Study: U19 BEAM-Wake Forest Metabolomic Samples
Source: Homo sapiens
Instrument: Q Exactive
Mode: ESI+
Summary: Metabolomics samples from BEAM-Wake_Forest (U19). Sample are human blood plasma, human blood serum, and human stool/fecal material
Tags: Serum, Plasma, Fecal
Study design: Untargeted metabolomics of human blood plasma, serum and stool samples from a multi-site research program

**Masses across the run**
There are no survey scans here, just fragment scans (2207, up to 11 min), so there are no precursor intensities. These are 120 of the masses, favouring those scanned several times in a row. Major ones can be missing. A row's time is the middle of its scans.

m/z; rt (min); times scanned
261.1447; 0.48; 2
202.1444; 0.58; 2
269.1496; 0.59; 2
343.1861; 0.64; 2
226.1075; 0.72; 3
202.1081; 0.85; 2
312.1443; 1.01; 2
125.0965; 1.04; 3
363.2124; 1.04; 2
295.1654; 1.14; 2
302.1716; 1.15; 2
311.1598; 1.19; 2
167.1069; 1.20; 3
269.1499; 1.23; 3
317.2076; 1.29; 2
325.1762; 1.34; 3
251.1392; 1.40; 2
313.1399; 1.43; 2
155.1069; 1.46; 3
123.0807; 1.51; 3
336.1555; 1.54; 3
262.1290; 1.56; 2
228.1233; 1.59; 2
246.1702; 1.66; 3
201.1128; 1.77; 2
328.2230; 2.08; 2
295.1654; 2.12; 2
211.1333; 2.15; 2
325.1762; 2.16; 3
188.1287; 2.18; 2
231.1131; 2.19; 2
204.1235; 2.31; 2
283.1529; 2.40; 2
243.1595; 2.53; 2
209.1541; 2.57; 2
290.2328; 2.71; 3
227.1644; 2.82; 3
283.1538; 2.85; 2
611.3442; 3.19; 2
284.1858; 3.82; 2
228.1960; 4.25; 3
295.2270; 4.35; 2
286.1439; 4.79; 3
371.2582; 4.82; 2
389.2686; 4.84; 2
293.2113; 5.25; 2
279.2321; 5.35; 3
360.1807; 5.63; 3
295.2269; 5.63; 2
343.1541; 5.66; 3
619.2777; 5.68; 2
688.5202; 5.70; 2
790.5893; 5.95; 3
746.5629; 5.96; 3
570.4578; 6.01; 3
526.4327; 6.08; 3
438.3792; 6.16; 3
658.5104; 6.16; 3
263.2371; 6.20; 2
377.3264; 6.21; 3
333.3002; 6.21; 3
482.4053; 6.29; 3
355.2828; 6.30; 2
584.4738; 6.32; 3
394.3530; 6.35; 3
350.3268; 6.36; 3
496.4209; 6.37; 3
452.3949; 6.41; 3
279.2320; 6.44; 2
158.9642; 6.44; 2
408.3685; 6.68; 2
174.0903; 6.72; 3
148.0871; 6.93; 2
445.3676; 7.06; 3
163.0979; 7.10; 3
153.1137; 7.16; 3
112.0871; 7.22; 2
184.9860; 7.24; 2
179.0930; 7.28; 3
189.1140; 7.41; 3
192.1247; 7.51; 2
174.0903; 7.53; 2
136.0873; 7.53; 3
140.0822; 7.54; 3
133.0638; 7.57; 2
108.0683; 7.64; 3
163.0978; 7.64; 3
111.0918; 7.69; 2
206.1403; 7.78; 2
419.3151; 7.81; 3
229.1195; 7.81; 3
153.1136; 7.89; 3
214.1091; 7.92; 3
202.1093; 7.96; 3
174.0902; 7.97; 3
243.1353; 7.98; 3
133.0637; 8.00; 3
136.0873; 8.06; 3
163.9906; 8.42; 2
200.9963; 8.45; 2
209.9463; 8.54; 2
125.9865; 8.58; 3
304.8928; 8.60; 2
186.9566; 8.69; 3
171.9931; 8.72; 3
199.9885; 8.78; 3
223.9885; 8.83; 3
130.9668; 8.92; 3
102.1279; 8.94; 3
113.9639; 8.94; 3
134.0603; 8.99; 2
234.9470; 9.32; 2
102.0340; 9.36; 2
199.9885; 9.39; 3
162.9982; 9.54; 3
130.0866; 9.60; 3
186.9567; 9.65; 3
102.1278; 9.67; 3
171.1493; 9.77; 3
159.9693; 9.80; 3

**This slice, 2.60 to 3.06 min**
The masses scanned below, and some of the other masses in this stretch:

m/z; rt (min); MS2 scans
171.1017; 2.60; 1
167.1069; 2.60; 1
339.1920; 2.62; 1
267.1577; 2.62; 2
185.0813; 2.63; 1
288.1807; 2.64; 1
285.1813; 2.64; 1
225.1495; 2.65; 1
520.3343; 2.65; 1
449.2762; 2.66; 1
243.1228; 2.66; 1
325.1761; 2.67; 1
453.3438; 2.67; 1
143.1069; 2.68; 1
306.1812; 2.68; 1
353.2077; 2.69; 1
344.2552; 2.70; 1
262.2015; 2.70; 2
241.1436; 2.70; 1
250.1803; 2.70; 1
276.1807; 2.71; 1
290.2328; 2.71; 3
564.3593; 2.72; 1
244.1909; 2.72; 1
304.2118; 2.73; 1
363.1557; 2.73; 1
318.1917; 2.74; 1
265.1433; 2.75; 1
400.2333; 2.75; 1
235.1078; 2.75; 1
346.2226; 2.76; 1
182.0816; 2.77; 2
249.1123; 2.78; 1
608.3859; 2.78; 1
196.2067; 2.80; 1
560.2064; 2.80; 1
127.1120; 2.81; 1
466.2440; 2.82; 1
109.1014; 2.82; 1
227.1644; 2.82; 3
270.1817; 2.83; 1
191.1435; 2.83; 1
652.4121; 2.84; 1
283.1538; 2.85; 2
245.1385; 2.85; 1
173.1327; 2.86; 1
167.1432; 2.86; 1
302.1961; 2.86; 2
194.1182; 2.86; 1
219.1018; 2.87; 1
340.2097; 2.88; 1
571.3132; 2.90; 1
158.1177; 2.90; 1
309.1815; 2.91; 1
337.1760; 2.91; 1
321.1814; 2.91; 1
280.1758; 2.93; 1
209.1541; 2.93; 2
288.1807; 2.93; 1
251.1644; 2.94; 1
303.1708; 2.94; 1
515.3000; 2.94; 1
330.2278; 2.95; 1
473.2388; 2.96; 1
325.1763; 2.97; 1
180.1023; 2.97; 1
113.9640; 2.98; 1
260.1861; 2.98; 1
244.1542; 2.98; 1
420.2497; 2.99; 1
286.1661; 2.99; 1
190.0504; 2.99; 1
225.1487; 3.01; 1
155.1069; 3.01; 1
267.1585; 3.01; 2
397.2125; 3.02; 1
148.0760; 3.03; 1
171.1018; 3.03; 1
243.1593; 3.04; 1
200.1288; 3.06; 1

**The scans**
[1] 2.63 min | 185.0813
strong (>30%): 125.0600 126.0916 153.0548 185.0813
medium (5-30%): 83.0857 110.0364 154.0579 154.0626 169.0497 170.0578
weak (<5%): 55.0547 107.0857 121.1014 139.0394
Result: C9H13O4+; most likely C9H12O4 as [M+H]+. No structure assigned.
Structure candidates for C9H12O4 [M+H]+, most likely first: 2,4,5-trimethoxyphenol, COc1cc(OC)c(OC)cc1O 0.20 | 3,4,5-Trimethoxyphenol, COc1cc(O)cc(OC)c1OC 0.08 | something else 0.72
Peaks: 83.0857 C6H11+ loss of C3H2O4 | 125.0600 C7H9O2+ loss of C2H4O2 | 153.0548 C8H9O3+ loss of CH4O | 154.0626 C8H10O3+• | 169.0497 C8H9O4+ loss of CH4 | 185.0813 C9H13O4+ (precursor)

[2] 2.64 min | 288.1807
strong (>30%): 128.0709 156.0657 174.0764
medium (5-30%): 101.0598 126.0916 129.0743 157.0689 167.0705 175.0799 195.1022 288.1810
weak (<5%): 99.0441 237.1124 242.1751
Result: C14H26NO5+; most likely C14H25NO5 as [M+H]+. No structure assigned. Class: Carboxylic acids and derivatives.
Peaks: 99.0441 C5H7O2+ loss of C9H19NO3 | 101.0598 C5H9O2+ loss of C9H17NO3 | 126.0916 C7H12NO+ loss of C7H14O4 | 128.0709 C6H10NO2+ loss of C8H16O3 | 156.0657 C7H10NO3+ loss of C7H16O2 | 174.0764 C7H12NO4+ loss of C7H14O | 195.1022 C11H15O3+ | 242.1751 C13H24NO3+ loss of CH2O2 | 288.1810 C14H26NO5+ (precursor)

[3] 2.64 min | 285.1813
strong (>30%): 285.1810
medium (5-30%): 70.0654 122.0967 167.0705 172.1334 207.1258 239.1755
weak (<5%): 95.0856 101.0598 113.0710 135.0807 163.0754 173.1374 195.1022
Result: Best ion formula, uncertain: C14H25N2O4+.
Peaks: 70.0654 C4H8N+ | 95.0856 C7H11+ loss of C7H14N2O4 | 101.0598 C5H9O2+ loss of C9H16N2O2 | 113.0710 C5H9N2O+ loss of C9H16O3 | 122.0967 C8H12N+ loss of C6H13NO4 | 135.0807 C9H11O+ loss of C5H14N2O3 | 167.0705 C9H11O3+ loss of C5H14N2O | 172.1334 C9H18NO2+ loss of C5H7NO2 | 195.1022 C11H15O3+ loss of C3H10N2O | 207.1258 C12H17NO2+• | 239.1755 C13H23N2O2+ loss of CH2O2 | 285.1810 C14H25N2O4+ (precursor)

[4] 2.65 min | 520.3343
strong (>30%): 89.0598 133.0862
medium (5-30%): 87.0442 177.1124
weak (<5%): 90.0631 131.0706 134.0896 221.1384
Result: Neutral formula C22H46O12 ([M+NH4]+); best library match undecaethylene glycol, SMILES OCCOCCOCCOCCOCCOCCOCCOCCOCCOCCOCCO. Compound class: Organic oxygen compounds > Organooxygen compounds.
Peaks: 87.0442 C4H7O2+ | 89.0598 C4H9O2+ (piece *CCOCCO) | 131.0706 C6H11O3+ | 133.0862 C6H13O3+ (piece *CCOCCOCCO) | 177.1124 C8H17O4+ (piece *CCOCCOCCOCCO) | 221.1384 C10H21O5+ (piece *CCOCCOCCOCCOCCO)

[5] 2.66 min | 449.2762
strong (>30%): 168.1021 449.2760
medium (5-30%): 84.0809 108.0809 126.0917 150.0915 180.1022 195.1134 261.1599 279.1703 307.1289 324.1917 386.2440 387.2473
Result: Best ion formula, uncertain: C23H37N4O5+. This spectrum alone may not be enough to confirm it.
Peaks: 84.0809 C5H10N+ | 108.0809 C7H10N+ | 126.0917 C7H12NO+ | 150.0915 C9H12NO+ | 168.1021 C9H14NO2+ | 180.1022 C10H14NO2+ | 195.1134 C10H15N2O2+ | 261.1599 C15H21N2O2+ loss of C8H16N2O3 | 279.1703 C15H23N2O3+ loss of C8H14N2O2 | 307.1289 C15H19N2O5+ loss of C8H18N2 | 324.1917 C16H26N3O4+ loss of C7H11NO | 386.2440 C22H32N3O3+ loss of CH5NO2 | 449.2760 C23H37N4O5+ (precursor)

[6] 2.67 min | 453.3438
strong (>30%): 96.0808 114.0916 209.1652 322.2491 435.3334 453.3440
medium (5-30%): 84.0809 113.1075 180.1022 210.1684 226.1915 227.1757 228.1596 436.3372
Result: The ion is C24H45N4O4+. Class: Lactams.
Peaks: 84.0809 C5H10N+ | 96.0808 C6H10N+ | 113.1075 C6H13N2+ | 114.0916 C6H12NO+ | 180.1022 C10H14NO2+ | 209.1652 C12H21N2O+ | 226.1915 C12H24N3O+ | 227.1757 C12H23N2O2+ | 228.1596 C12H22NO3+ | 322.2491 C18H32N3O2+ loss of C6H13NO2 | 435.3334 C24H43N4O3+ loss of H2O | 453.3440 C24H45N4O4+ (precursor)

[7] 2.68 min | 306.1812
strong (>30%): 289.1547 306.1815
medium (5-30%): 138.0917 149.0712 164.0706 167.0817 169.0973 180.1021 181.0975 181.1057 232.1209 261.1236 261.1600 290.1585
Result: The ion is C16H24N3O3+.
Peaks: 138.0917 C8H12NO+ loss of C8H12N2O2 | 149.0712 C8H9N2O+ loss of C8H15NO2 | 164.0706 C9H10NO2+ loss of C7H14N2O | 167.0817 C8H11N2O2+ loss of C8H13NO | 169.0973 C8H13N2O2+ loss of C8H11NO | 180.1021 C10H14NO2+ loss of C6H10N2O | 181.0975 C9H13N2O2+ loss of C7H11NO | 232.1209 C13H16N2O2+• | 261.1236 C14H17N2O3+ loss of C2H7N | 261.1600 C15H21N2O2+ loss of CH3NO | 289.1547 C16H21N2O3+ loss of NH3 | 306.1815 C16H24N3O3+ (precursor)

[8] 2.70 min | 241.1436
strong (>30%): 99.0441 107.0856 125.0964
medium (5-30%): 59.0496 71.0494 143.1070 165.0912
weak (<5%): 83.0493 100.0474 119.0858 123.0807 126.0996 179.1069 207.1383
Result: The ion is C13H21O4+.
Peaks: 59.0496 C3H7O+ loss of C10H14O3 | 71.0494 C4H7O+ loss of C9H14O3 | 83.0493 C5H7O+ loss of C8H14O3 | 99.0441 C5H7O2+ loss of C8H14O2 | 107.0856 C8H11+ loss of C5H10O4 | 125.0964 C8H13O+ loss of C5H8O3 | 143.1070 C8H15O2+ loss of C5H6O2 | 165.0912 C10H13O2+ loss of C3H8O2 | 179.1069 C11H15O2+ loss of C2H6O2

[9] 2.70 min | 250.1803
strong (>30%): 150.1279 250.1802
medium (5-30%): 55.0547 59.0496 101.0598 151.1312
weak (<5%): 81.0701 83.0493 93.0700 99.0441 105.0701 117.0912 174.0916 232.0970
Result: The ion is C15H24NO2+.
Peaks: 55.0547 C4H7+ loss of C11H17NO2 | 59.0496 C3H7O+ loss of C12H17NO | 83.0493 C5H7O+ loss of C10H17NO | 99.0441 C5H7O2+ loss of C10H17N | 101.0598 C5H9O2+ loss of C10H15N | 105.0701 C8H9+ loss of C7H15NO2 | 150.1279 C10H16N+ loss of C5H8O2 | 250.1802 C15H24NO2+ (precursor)

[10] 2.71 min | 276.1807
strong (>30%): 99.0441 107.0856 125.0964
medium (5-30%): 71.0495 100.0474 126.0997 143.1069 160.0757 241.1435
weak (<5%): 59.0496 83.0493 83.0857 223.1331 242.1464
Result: C13H26NO5+; most likely C13H22O5 as [M+NH4]+. No structure assigned.
Peaks: 71.0495 C4H7O+ | 83.0493 C5H7O+ loss of C8H19NO4 | 99.0441 C5H7O2+ loss of C8H19NO3 | 107.0856 C8H11+ | 125.0964 C8H13O+ loss of C5H13NO4 | 143.1069 C8H15O2+ loss of C5H11NO3 | 160.0757 C10H10NO+ | 223.1331 C13H19O3+ loss of 2 H2O + NH3 | 241.1435 C13H21O4+ loss of H2O + NH3

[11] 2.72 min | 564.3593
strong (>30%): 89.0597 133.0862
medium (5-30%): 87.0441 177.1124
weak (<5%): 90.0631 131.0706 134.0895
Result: [M+NH4]+, C24H50O13, OCCOCCOCCOCCOCCOCCOCCOCCOCCOCCOCCOCCO, dodecaethylene glycol [level 2].
Peaks: 87.0441 C4H7O2+ | 89.0597 C4H9O2+ (piece *CCOCCO) | 131.0706 C6H11O3+ | 133.0862 C6H13O3+ (piece *CCOCCOCCO) | 177.1124 C8H17O4+ (piece *CCOCCOCCOCCO)

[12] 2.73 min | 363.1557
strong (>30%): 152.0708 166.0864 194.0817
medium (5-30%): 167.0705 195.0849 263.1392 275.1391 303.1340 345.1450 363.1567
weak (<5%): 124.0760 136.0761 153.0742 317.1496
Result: Best ion formula, uncertain: C18H23N2O6+.
Peaks: 124.0760 C7H10NO+ | 136.0761 C8H10NO+ | 152.0708 C8H10NO2+ | 166.0864 C9H12NO2+ loss of C9H11NO4 | 167.0705 C9H11O3+ loss of C9H12N2O3 | 194.0817 C10H12NO3+ loss of C8H11NO3 | 263.1392 C14H19N2O3+ loss of C4H4O3 | 275.1391 C15H19N2O3+ loss of C3H4O3 | 303.1340 C16H19N2O4+ loss of C2H4O2 | 317.1496 C17H21N2O4+ loss of CH2O2 | 345.1450 C18H21N2O5+ loss of H2O | 363.1567 C18H23N2O6+ (precursor)

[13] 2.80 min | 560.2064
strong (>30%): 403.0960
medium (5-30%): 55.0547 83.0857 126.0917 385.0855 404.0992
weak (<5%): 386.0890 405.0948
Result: Small ions: 126.0917 C7H12NO+, 83.0857 C6H11+, 55.0547 C4H7+. Ranked ion formulas (unconfirmed): C21H35N3NaO13+ 0.10.

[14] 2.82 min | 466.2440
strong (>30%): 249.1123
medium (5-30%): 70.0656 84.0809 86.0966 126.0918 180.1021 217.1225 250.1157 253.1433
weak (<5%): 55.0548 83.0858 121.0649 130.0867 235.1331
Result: Best ion formula, uncertain: C24H36NO8+.
Structure candidates for C24H32O8 [M+NH4]+, most likely first: C=C1C(=O)OC2C(O)CC3C(OC(=O)C(C)=CC)CC(OC(=O)C(C)=CC)C3(C)C(O)C12 0.14 | something else 0.86
Peaks: 180.1021 C10H14NO2+ | 217.1225 C14H17O2+ | 235.1331 C14H19O3+ | 249.1123 C14H17O4+ | 253.1433 C14H21O4+

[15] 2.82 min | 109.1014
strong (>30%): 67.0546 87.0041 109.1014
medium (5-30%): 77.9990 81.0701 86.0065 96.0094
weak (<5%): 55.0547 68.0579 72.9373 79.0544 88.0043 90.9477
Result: The ion is C8H13+. A better scan would help confirm this. Some main peaks are unassigned, so the spectrum may be mixed.

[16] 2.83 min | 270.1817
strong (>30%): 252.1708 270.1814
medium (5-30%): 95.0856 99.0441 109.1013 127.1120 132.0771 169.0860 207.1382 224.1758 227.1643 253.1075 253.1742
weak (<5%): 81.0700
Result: C13H24N3O3+; most likely C13H23N3O3 as [M+H]+. No structure assigned.
Peaks: 81.0700 C6H9+ loss of C7H15N3O3 | 95.0856 C7H11+ loss of C6H13N3O3 | 99.0441 C5H7O2+ loss of C8H17N3O | 109.1013 C8H13+ loss of C5H11N3O3 | 127.1120 C8H15O+ loss of C5H9N3O2 | 132.0771 C4H10N3O2+ loss of C9H14O | 169.0860 C9H13O3+ loss of C4H11N3 | 224.1758 C12H22N3O+ loss of CH2O2 | 252.1708 C13H22N3O2+ loss of H2O | 270.1814 C13H24N3O3+ (precursor)

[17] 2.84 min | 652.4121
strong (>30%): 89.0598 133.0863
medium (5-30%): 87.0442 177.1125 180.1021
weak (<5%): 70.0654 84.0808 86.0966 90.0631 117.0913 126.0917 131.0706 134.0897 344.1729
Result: [M+NH4]+ of C28H58O15, probably HO-PEG14-OH, OCCOCCOCCOCCOCCOCCOCCOCCOCCOCCOCCOCCOCCOCCO. Class: Organooxygen compounds.
Structure candidates for C28H58O15 [M+NH4]+, most likely first: HO-PEG14-OH, OCCOCCOCCOCCOCCOCCOCCOCCOCCOCCOCCOCCOCCOCCO 0.83 | something else 0.17
Peaks: 87.0442 C4H7O2+ | 89.0598 C4H9O2+ (piece *CCOCCO) | 131.0706 C6H11O3+ | 133.0863 C6H13O3+ (piece *CCOCCOCCO) | 177.1125 C8H17O4+ (piece *CCOCCOCCOCCO) | 180.1021 C10H14NO2+

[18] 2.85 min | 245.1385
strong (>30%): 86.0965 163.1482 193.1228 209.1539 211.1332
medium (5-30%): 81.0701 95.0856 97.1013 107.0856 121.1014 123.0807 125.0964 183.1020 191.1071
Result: Mass differences fit 3 H2O to 191.1071. Small ions: 125.0964 C8H13O+, 123.0807 C8H11O+, 121.1014 C9H13+, 107.0856 C8H11+, 97.1013 C7H13+, 95.0856 C7H11+, 86.0965 C5H12N+, 81.0701 C6H9+. Commonly read as 86.0965 (leucine or isoleucine immonium), though other structures fit.

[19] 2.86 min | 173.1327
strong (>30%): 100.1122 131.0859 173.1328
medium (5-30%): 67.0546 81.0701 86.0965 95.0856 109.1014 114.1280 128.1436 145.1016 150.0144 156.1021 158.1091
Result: Mass differences fit C2H4 to 145.1016, C3H6 to 131.0859, C6H6 to 95.0856. Small ions: 145.1016 C11H13+, 131.0859 C10H11+, 95.0856 C7H11+, 81.0701 C6H9+, 67.0546 C5H7+.

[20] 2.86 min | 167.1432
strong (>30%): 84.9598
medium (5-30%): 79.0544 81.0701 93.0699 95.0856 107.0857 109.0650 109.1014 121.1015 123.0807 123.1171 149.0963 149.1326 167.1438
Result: C11H19O+; most likely C11H18O as [M+H]+. No structure assigned.
Peaks: 79.0544 C6H7+ loss of C5H12O | 81.0701 C6H9+ loss of C5H10O | 93.0699 C7H9+ loss of C4H10O | 95.0856 C7H11+ loss of C4H8O | 107.0857 C8H11+ loss of C3H8O | 109.0650 C7H9O+ loss of C4H10 | 109.1014 C8H13+ loss of C3H6O | 121.1015 C9H13+ loss of C2H6O | 123.0807 C8H11O+ loss of C3H8 | 123.1171 C9H15+ loss of C2H4O | 149.1326 C11H17+ loss of H2O | 167.1438 C11H19O+ (precursor)

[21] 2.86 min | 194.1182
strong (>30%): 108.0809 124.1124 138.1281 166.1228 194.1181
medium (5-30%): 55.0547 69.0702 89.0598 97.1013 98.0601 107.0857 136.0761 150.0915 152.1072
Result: Best ion formula, uncertain: C11H16NO2+. A better scan would help confirm this.
Peaks: 55.0547 C4H7+ loss of C7H9NO2 | 69.0702 C5H9+ loss of C6H7NO2 | 97.1013 C7H13+ loss of C4H3NO2 | 98.0601 C5H8NO+ loss of C6H8O | 107.0857 C8H11+ loss of C3H5NO2 | 108.0809 C7H10N+ loss of C4H6O2 | 124.1124 C8H14N+ loss of C3H2O2 | 136.0761 C8H10NO+ loss of C3H6O | 138.1281 C9H16N+ loss of C2O2 | 150.0915 C9H12NO+ loss of C2H4O | 152.1072 C9H14NO+ loss of C2H2O | 166.1228 C10H16NO+ loss of CO | 194.1181 C11H16NO2+ (precursor)

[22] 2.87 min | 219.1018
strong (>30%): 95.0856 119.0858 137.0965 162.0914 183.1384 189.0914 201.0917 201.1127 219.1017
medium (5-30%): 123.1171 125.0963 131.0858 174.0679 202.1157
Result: The ion is C13H15O3+.
Peaks: 95.0856 C7H11+ loss of C6H4O3 | 119.0858 C9H11+ loss of C4H4O3 | 131.0858 C10H11+ loss of C3H4O3 | 137.0965 C9H13O+ loss of C4H2O2 | 174.0679 C11H10O2+• | 189.0914 C12H13O2+ loss of CH2O | 201.0917 C13H13O2+ loss of H2O | 219.1017 C13H15O3+ (precursor)

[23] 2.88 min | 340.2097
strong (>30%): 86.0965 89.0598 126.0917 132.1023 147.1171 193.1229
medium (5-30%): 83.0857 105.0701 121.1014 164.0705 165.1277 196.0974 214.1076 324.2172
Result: Small ions: 147.1171 C11H15+, 132.1023 C6H14NO2+, 126.0917 C7H12NO+, 121.1014 C9H13+, 105.0701 C8H9+, 89.0598 C4H9O2+, 86.0965 C5H12N+, 83.0857 C6H11+. Commonly read as 89.0598 (polyethylene glycol unit), 86.0965 (leucine or isoleucine immonium), though other structures fit.

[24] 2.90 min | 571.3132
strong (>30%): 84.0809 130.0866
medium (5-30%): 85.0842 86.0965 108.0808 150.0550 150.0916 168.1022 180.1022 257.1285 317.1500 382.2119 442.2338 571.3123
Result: Small ions: 150.0916 C9H12NO+, 130.0866 C6H12NO2+, 108.0808 C7H10N+, 86.0965 C5H12N+, 84.0809 C5H10N+. Commonly read as 84.0809 (lysine or pipecolate immonium), though other structures fit. Ranked ion formulas (unconfirmed): C30H43N4O7+ 0.27.

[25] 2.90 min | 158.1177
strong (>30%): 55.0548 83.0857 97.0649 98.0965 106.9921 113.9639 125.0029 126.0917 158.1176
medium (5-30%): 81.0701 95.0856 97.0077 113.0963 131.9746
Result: C8H16NO2+; most likely C8H15NO2 as [M+H]+. No structure assigned.
Peaks: 55.0548 C4H7+ loss of C4H9NO2 | 81.0701 C6H9+ loss of C2H7NO2 | 83.0857 C6H11+ loss of C2H5NO2 | 95.0856 C7H11+ loss of CH5NO2 | 97.0649 C6H9O+ loss of C2H7NO | 98.0965 C6H12N+ loss of C2H4O2 | 113.0963 C7H13O+ loss of CH3NO | 126.0917 C7H12NO+ loss of CH4O | 158.1176 C8H16NO2+ (precursor)

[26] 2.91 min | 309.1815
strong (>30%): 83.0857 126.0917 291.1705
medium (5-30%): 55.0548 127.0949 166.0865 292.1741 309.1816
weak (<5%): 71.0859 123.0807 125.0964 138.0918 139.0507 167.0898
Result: The ion is C16H25N2O4+. A better scan would help confirm this.
Peaks: 55.0548 C4H7+ | 83.0857 C6H11+ | 126.0917 C7H12NO+ loss of C9H13NO3 | 139.0507 C6H7N2O2+ loss of C10H18O2 | 166.0865 C9H12NO2+ loss of C7H13NO2 | 291.1705 C16H23N2O3+ loss of H2O | 309.1816 C16H25N2O4+ (precursor)

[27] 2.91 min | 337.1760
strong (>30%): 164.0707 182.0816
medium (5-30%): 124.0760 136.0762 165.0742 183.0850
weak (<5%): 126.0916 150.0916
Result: C17H25N2O5+; most likely C17H24N2O5 as [M+H]+. No structure assigned. A better scan would help confirm this.
Peaks: 124.0760 C7H10NO+ | 136.0762 C8H10NO+ | 164.0707 C9H10NO2+ loss of C8H15NO3 | 182.0816 C9H12NO3+ loss of C8H13NO2

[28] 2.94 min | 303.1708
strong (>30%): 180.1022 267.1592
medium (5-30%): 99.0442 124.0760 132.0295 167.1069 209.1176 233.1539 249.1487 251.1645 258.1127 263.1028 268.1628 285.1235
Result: Small ions: 124.0760 C7H10NO+, 99.0442 C5H7O2+.

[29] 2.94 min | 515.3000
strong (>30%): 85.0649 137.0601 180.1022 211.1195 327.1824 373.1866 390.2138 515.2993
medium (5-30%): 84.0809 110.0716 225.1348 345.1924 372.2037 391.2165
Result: Small ions: 137.0601 C8H9O2+, 110.0716 C5H8N3+, 85.0649 C5H9O+, 84.0809 C5H10N+. Commonly read as 110.0716 (histidine immonium), 84.0809 (lysine or pipecolate immonium), though other structures fit.

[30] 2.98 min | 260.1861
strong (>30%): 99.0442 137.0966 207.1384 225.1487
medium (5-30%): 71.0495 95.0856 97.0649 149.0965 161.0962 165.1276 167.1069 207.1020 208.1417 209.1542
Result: C13H26NO4+; most likely C13H22O4 as [M+NH4]+. No structure assigned.
Peaks: 71.0495 C4H7O+ loss of C9H19NO3 | 95.0856 C7H11+ loss of C6H15NO4 | 97.0649 C6H9O+ loss of C7H17NO3 | 99.0442 C5H7O2+ loss of C8H19NO2 | 137.0966 C9H13O+ | 149.0965 C10H13O+ | 161.0962 C11H13O+ | 165.1276 C11H17O+ | 167.1069 C10H15O2+ | 207.1384 C13H19O2+ loss of 2 H2O + NH3 | 225.1487 C13H21O3+ loss of H2O + NH3

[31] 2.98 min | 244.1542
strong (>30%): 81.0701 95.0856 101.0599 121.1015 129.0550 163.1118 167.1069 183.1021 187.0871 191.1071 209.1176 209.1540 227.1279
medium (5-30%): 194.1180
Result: Best ion formula, uncertain: C12H22NO4+.
Peaks: 81.0701 C6H9+ loss of C6H13NO4 | 95.0856 C7H11+ loss of C5H11NO4 | 101.0599 C5H9O2+ loss of C7H13NO2 | 121.1015 C9H13+ loss of C3H9NO4 | 129.0550 C6H9O3+ loss of C6H13NO | 163.1118 C11H15O+ | 167.1069 C10H15O2+ loss of C2H7NO2 | 183.1021 C10H15O3+ loss of C2H7NO | 191.1071 C12H15O2+ loss of 2 H2O + NH3 | 194.1180 C11H16NO2+ | 209.1176 C12H17O3+ loss of H2O + NH3 | 227.1279 C12H19O4+ loss of NH3

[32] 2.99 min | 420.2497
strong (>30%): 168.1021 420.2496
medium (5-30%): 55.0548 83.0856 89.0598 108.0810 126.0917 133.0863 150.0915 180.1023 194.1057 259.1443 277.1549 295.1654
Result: Ranked ion formulas (unconfirmed): C22H34N3O5+ 0.69. If right, neutral C22H33N3O5, [M+H]+. Assuming C22H34N3O5+: fragment formulas: 295.1654 C15H23N2O4+, 277.1549 C15H21N2O3+, 259.1443 C15H19N2O2+, 180.1023 C10H14NO2+, 168.1021 C9H14NO2+, 150.0915 C9H12NO+, 126.0917 C7H12NO+, 108.0810 C7H10N+, 83.0856 C6H11+, 55.0548 C4H7+.

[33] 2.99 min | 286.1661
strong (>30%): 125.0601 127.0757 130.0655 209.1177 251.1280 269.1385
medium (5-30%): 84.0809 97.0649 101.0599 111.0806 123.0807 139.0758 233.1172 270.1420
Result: The ion is C14H24NO5+.
Peaks: 97.0649 C6H9O+ loss of C8H15NO4 | 101.0599 C5H9O2+ loss of C9H15NO3 | 111.0806 C7H11O+ loss of C7H13NO4 | 123.0807 C8H11O+ loss of C6H13NO4 | 125.0601 C7H9O2+ loss of C7H15NO3 | 127.0757 C7H11O2+ loss of C7H13NO3 | 139.0758 C8H11O2+ loss of C6H13NO3 | 209.1177 C12H17O3+ loss of C2H7NO2 | 233.1172 C14H17O3+ loss of 2 H2O + NH3 | 251.1280 C14H19O4+ loss of H2O + NH3 | 269.1385 C14H21O5+ loss of NH3

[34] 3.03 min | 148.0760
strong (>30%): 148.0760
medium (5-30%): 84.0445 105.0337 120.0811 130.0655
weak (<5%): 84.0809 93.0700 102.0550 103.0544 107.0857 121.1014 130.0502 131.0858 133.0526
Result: The ion is C9H10NO+.
Peaks: 84.0445 C4H6NO+ loss of C5H4 | 93.0700 C7H9+ loss of C2HNO | 103.0544 C8H7+ loss of CH3NO | 105.0337 C7H5O+ loss of C2H5N | 120.0811 C8H10N+ loss of CO | 130.0655 C9H8N+ loss of H2O | 133.0526 C8H7NO+• | 148.0760 C9H10NO+ (precursor)

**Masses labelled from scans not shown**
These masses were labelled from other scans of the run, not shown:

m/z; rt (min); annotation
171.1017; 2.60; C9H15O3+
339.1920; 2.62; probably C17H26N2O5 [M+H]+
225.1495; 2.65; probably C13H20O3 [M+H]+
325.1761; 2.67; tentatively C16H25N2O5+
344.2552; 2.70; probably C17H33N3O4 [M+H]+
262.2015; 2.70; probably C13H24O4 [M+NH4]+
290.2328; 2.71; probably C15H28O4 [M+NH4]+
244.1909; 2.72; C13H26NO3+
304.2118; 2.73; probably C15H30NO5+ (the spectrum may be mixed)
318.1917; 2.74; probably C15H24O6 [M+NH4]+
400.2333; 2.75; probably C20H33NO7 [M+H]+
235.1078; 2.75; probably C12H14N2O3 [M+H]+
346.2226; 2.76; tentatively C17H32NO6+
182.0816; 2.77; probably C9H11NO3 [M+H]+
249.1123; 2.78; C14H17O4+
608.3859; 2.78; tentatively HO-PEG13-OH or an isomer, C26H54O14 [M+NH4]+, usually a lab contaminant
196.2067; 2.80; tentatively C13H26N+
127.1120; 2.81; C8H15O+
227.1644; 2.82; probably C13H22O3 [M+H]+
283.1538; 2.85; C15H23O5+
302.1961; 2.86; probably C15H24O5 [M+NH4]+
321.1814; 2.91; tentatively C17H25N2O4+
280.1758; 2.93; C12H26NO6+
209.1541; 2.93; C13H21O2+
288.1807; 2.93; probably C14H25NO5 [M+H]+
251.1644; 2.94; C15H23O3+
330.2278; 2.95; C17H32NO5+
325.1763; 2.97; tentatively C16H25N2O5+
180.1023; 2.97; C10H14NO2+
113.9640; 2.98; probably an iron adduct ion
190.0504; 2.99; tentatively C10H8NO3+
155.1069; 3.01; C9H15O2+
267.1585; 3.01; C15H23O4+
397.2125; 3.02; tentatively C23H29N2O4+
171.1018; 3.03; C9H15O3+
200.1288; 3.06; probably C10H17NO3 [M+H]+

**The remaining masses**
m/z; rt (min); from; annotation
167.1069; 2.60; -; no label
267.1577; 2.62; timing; probably [M+Na]+ of the molecule that gives 262.2015 (C13H24O4)
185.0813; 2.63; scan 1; probably C9H12O4 [M+H]+
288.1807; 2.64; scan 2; probably C14H25NO5 [M+H]+
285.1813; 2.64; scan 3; tentatively C14H25N2O4+
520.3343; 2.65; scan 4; putatively undecaethylene glycol, C22H46O12 [M+NH4]+, usually a lab contaminant
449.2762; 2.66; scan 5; tentatively C23H37N4O5+
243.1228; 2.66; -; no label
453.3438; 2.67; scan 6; C24H45N4O4+
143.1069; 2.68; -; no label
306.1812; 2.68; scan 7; C16H24N3O3+
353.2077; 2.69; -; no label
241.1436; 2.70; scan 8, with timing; probably [M+H-H2O]+ of the molecule that gives 276.1807 (C13H22O5)
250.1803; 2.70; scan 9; C15H24NO2+
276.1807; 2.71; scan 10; probably C13H22O5 [M+NH4]+
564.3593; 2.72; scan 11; putatively dodecaethylene glycol, C24H50O13 [M+NH4]+, usually a lab contaminant
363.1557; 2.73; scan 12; tentatively C18H23N2O6+
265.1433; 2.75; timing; probably [M+H-2H2O]+ of the molecule that gives 318.1917 (C15H24O6)
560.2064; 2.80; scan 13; no label
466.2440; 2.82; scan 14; tentatively C24H36NO8+
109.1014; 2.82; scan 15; probably C8H13+ (the spectrum may be mixed)
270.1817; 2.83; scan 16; probably C13H23N3O3 [M+H]+
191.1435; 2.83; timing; probably [M+H-2H2O]+ of the molecule that gives 227.1644 (C13H22O3)
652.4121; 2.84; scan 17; likely HO-PEG14-OH, C28H58O15 [M+NH4]+, usually a lab contaminant
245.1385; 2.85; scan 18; no label
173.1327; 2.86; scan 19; no label
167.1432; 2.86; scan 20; probably C11H18O [M+H]+
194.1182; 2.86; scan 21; tentatively C11H16NO2+
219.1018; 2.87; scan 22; C13H15O3+
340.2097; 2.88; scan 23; no label
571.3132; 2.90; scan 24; no label
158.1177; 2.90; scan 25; probably C8H15NO2 [M+H]+
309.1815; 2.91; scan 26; probably C16H25N2O4+
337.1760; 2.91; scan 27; probably C17H24N2O5 [M+H]+
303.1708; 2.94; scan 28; no label
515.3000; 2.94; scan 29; no label
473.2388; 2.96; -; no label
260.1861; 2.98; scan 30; probably C13H22O4 [M+NH4]+
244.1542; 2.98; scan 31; tentatively C12H22NO4+
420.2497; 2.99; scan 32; no label
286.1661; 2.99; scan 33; C14H24NO5+
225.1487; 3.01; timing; probably [M+H-H2O]+ of the molecule that gives 260.1861 (C13H22O4)
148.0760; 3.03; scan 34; C9H10NO+
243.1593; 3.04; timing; probably [M+H]+ of the molecule that gives 260.1861 (C13H22O4)

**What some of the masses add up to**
- At 2.70 min, 2 masses probably come from one molecule, C13H24O4: 262.2015 [M+NH4]+ and 267.1577 [M+Na]+.
- At 2.71 min, 2 masses probably come from one molecule, C13H22O5: 276.1807 [M+NH4]+ and 241.1436 [M+H-H2O]+.
- At 2.74 min, 2 masses probably come from one molecule, C15H24O6: 318.1917 [M+NH4]+ and 265.1433 [M+H-2H2O]+.
- At 2.82 min, 2 masses probably come from one molecule, C13H22O3: 227.1644 [M+H]+ and 191.1435 [M+H-2H2O]+.
- At 2.98 min, 3 masses probably come from one molecule, C13H22O4: 260.1861 [M+NH4]+, 243.1593 [M+H]+ and 225.1487 [M+H-H2O]+.